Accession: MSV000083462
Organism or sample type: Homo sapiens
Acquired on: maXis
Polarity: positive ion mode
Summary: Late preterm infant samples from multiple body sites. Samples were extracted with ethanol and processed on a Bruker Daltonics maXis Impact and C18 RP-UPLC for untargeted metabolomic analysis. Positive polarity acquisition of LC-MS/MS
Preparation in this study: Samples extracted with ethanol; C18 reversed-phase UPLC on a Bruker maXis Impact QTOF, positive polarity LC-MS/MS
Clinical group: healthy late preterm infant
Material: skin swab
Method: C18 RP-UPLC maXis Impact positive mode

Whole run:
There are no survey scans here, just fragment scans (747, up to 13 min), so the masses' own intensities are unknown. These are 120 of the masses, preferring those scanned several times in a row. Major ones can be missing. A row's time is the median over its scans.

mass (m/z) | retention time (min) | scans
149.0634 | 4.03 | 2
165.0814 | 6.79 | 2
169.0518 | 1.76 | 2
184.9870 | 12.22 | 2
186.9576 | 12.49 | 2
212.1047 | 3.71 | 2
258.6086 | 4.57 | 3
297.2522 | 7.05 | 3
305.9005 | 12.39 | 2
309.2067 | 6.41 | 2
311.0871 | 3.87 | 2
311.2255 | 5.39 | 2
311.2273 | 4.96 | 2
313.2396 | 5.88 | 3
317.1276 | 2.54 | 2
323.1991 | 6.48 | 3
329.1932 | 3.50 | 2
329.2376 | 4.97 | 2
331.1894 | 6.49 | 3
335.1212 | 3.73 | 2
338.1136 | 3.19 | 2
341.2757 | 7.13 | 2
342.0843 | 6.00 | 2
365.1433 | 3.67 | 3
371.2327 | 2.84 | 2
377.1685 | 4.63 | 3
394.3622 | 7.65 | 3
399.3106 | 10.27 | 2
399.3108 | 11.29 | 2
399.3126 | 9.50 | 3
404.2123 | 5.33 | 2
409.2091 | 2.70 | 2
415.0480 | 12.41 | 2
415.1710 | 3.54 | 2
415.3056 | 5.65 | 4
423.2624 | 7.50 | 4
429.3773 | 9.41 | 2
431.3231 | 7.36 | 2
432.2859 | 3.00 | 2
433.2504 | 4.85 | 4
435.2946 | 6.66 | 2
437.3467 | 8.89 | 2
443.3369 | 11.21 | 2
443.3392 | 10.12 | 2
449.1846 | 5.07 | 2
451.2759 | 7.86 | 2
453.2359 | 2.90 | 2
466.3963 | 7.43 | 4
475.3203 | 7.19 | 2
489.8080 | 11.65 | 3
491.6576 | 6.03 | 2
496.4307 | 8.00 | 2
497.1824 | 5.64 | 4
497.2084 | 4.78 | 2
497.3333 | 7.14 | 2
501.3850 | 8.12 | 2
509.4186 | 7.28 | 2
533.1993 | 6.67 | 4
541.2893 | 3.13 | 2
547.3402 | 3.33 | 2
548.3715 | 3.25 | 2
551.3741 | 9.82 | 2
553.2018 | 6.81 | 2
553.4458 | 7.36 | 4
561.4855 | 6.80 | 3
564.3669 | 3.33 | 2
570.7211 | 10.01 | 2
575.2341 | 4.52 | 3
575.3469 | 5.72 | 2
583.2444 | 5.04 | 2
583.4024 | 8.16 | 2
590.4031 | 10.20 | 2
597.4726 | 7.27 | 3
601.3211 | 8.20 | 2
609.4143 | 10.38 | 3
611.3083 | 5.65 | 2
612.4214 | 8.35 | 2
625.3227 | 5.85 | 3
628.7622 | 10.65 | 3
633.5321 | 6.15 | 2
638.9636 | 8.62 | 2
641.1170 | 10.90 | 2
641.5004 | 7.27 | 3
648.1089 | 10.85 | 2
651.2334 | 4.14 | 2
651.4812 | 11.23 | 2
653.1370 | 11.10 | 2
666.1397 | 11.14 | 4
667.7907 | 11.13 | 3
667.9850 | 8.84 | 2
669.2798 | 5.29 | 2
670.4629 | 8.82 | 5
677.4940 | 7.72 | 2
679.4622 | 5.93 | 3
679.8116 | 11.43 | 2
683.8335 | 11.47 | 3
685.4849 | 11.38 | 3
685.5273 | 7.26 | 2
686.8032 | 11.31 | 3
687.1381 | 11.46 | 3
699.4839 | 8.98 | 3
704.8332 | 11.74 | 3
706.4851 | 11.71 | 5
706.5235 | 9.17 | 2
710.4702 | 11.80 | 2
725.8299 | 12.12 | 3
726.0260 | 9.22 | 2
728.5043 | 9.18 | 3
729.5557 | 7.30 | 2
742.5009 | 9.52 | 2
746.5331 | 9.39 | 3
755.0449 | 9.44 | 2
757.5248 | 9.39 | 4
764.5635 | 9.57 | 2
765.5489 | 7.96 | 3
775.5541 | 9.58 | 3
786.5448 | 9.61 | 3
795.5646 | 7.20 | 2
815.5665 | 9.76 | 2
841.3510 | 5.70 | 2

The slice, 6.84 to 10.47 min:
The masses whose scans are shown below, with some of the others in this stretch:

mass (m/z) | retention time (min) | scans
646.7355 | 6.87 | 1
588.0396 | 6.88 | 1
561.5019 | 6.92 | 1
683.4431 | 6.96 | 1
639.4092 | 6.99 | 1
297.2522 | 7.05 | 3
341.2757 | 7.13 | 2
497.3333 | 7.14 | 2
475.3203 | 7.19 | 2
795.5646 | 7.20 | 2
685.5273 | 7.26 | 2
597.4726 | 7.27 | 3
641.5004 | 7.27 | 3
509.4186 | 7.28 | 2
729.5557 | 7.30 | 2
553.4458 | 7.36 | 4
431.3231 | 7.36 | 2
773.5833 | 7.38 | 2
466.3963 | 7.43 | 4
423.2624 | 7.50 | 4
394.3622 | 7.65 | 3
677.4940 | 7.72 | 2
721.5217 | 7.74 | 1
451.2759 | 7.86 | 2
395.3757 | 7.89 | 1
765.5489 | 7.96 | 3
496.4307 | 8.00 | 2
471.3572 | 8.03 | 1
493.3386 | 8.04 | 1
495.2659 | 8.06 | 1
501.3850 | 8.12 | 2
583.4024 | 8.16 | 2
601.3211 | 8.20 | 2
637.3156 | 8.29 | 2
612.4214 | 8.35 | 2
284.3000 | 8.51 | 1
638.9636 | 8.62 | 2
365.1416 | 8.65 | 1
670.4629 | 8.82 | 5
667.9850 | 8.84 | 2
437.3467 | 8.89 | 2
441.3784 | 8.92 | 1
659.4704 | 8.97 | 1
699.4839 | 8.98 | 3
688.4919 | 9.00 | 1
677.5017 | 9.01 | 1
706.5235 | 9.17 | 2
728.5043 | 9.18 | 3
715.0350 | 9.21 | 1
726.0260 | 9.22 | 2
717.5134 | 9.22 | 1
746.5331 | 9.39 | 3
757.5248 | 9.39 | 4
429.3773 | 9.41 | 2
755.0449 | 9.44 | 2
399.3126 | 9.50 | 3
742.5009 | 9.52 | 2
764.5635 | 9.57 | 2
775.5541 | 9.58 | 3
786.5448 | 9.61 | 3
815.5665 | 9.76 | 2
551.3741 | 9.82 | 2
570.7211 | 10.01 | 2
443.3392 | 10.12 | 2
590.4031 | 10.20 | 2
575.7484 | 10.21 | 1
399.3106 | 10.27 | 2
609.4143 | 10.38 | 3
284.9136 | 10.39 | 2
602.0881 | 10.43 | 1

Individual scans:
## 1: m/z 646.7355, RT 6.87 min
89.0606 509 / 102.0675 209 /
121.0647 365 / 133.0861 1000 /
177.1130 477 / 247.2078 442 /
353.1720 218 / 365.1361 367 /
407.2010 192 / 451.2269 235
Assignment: Low-mass fragments fit 89.0606 C4H9O2+. Often a marker: 89.0606 (polyethylene glycol unit); isomers are possible.

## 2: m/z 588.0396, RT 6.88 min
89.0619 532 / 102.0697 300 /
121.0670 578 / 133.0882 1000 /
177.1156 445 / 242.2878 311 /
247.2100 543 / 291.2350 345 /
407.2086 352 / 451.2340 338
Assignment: No annotation.

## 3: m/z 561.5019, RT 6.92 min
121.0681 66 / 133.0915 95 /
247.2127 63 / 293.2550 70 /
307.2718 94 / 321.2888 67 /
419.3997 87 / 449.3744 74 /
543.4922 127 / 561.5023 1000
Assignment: Mass differences fit H2O to 543.4922.

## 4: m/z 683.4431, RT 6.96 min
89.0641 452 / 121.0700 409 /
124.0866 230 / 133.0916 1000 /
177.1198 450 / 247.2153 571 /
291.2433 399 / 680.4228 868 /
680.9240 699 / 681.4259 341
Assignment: Best ion formula, uncertain: C35H64NaO11+. A better scan would help confirm this.

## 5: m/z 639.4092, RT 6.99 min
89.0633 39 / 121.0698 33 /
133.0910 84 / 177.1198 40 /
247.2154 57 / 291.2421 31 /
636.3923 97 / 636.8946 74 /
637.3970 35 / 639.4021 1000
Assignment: Best ion formula, uncertain: C33H60NaO10+. A better scan would help confirm this.

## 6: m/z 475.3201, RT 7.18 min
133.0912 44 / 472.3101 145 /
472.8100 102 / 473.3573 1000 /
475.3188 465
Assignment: Best ion formula, uncertain: C27H43N2O5+. This spectrum alone may not be enough to confirm it. Some main peaks are unassigned, so the spectrum may be mixed.

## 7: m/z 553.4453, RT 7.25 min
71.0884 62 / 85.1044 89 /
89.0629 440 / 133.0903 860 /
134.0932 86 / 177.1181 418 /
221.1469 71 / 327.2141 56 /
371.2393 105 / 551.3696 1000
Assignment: Best ion formula, uncertain: C28H61N2O8+. Another ion of the same compound would help confirm this. Some main peaks are unassigned, so the spectrum may be mixed.

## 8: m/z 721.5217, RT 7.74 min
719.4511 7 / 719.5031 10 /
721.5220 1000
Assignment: Best ion formula, uncertain: C40H74NaO9+. Another ion of the same compound would help confirm this.

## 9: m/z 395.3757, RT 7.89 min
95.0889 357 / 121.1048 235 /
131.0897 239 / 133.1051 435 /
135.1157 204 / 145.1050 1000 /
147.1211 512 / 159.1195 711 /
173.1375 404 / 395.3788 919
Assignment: Not annotated.

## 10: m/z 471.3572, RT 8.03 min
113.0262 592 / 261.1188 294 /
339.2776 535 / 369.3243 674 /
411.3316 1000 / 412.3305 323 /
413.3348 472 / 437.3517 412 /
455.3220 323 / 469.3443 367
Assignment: Best ion formula, uncertain: C29H47N2O3+. A better scan would help confirm this.

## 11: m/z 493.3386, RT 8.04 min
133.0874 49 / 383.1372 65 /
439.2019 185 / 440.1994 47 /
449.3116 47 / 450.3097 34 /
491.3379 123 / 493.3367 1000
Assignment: Best ion formula, uncertain: C29H46N2NaO3+. Another ion of the same compound would help confirm this.

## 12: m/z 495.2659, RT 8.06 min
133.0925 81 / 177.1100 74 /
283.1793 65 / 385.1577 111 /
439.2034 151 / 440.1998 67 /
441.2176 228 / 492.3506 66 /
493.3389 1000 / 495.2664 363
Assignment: Ion formula C30H40O4P+; adduct and structure open. A better scan would help confirm this.

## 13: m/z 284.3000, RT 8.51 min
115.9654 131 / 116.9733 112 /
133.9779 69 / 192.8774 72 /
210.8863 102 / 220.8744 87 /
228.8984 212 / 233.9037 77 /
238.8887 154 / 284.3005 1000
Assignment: Reads as inorganic or metal-containing ion. A better scan would help confirm this.

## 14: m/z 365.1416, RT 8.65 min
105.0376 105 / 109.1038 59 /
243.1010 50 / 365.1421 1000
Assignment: Best ion formula, uncertain: C22H21O5+. May be an in-source fragment.

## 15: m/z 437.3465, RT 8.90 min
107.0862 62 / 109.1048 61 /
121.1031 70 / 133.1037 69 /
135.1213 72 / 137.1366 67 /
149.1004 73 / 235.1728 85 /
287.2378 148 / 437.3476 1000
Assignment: Ion formula C30H45O2+; adduct and structure open. A better scan would help confirm this.

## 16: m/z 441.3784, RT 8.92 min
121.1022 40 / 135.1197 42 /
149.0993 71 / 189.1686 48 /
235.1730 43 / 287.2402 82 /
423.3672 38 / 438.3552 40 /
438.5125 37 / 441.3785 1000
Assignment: Best ion formula, uncertain: C30H49O2+. A better scan would help confirm this.

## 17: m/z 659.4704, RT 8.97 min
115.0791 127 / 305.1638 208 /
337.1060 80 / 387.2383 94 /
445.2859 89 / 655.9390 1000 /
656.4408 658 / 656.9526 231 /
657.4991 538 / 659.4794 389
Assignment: Best ion formula, uncertain: C34H68NaO10+. Another ion of the same compound would help confirm this. Some main peaks are unassigned, so the spectrum may be mixed.

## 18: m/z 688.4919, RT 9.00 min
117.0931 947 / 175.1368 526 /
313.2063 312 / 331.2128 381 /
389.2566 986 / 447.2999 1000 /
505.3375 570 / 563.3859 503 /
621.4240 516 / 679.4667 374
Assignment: Best ion formula, uncertain: C37H70NO10+. Another ion of the same compound would help confirm this.
Peak assignments:
117.0931 C6H13O2+
331.2128 C17H31O6+
389.2566 C20H37O7+
447.2999 C23H43O8+
505.3375 C26H49O9+ loss of C11H21NO
563.3859 C29H55O10+ loss of C8H15N

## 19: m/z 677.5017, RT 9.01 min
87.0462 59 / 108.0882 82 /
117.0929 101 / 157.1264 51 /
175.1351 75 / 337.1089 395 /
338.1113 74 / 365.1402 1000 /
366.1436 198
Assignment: Best ion formula, uncertain: C37H70N2NaO7+. A better scan would help confirm this.

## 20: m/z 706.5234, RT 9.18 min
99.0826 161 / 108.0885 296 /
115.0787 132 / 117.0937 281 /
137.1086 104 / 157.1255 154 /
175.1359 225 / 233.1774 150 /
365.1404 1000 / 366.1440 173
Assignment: Best ion formula, uncertain: C41H73NO6P+. Another ion of the same compound would help confirm this.

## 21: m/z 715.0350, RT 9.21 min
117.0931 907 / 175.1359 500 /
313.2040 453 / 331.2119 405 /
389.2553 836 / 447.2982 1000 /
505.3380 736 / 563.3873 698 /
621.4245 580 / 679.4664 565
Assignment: Low-mass fragments fit 117.0931 C6H13O2+.

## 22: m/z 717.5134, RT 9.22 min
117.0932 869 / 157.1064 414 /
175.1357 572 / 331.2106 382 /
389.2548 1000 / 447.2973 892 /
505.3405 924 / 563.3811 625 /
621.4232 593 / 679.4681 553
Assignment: Unassigned.

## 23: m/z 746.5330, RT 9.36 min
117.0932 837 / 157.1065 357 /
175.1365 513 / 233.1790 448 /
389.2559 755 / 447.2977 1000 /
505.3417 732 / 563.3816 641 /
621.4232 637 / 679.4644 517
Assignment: Unknown.

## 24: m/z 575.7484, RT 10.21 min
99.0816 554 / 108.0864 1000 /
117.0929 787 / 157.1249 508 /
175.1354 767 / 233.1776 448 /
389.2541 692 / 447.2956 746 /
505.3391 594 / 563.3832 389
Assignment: Low-mass fragments fit 117.0929 C6H13O2+.

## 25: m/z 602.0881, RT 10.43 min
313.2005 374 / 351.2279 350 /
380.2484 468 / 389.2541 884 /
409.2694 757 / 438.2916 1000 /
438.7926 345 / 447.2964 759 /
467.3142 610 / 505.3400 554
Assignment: Not annotated.

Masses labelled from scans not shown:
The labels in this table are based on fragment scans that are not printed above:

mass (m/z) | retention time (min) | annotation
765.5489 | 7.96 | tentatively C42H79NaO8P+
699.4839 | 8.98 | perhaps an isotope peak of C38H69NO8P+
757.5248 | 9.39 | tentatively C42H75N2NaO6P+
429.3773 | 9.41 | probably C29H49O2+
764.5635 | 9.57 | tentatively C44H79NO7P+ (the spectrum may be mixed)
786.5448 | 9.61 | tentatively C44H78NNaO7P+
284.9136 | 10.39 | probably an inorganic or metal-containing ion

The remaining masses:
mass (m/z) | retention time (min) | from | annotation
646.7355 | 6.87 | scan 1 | unlabelled
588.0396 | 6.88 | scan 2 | unlabelled
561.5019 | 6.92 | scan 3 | unlabelled
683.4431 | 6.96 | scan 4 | tentatively C35H64NaO11+, in a PEG-type series, so probably a contaminant
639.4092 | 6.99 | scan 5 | tentatively C33H60NaO10+
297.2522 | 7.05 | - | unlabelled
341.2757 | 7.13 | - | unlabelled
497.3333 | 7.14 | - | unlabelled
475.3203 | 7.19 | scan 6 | tentatively C27H43N2O5+ (the spectrum may be mixed)
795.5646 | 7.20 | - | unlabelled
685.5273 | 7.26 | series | probably an ethoxylated polymer, in a series with steps of C2H4O
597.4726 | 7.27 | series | probably an ethoxylated polymer, in a series with steps of C2H4O
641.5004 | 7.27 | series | probably an ethoxylated polymer, in a series with steps of C2H4O
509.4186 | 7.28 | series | probably an ethoxylated polymer, in a series with steps of C2H4O
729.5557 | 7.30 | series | probably an ethoxylated polymer, in a series with steps of C2H4O
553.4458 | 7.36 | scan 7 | tentatively C28H61N2O8+ (the spectrum may be mixed)
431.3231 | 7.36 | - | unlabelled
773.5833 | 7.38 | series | probably an ethoxylated polymer, in a series with steps of C2H4O
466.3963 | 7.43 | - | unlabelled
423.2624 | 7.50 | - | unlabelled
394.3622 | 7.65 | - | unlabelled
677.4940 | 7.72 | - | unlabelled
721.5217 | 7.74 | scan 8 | tentatively C40H74NaO9+
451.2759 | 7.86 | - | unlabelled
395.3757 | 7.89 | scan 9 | unlabelled
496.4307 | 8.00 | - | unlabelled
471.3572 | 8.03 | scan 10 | tentatively C29H47N2O3+
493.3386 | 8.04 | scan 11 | tentatively C29H46N2NaO3+
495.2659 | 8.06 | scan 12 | probably C30H40O4P+
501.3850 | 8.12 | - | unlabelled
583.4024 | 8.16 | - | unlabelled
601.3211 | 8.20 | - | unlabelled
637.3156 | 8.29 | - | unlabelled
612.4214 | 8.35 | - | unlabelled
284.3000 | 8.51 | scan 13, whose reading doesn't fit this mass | unlabelled
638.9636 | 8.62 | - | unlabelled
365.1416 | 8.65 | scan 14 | tentatively C22H21O5+
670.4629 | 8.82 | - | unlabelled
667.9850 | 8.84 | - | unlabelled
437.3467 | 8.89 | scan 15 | probably C30H45O2+
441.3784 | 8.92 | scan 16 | tentatively C30H49O2+
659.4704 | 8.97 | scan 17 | tentatively C34H68NaO10+ (the spectrum may be mixed)
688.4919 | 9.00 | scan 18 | tentatively C37H70NO10+
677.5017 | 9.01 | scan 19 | tentatively C37H70N2NaO7+
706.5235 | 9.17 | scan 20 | tentatively C41H73NO6P+
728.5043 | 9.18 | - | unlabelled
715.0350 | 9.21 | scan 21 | unlabelled
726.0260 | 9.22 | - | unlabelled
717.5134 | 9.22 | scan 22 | unlabelled
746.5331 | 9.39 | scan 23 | unlabelled
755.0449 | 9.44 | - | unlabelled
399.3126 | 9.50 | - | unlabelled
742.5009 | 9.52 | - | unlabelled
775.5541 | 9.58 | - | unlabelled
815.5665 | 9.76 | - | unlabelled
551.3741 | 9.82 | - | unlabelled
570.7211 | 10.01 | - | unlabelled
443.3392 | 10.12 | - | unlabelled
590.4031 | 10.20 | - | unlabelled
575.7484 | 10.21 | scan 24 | unlabelled
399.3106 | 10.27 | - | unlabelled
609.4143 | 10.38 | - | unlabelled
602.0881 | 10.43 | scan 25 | unlabelled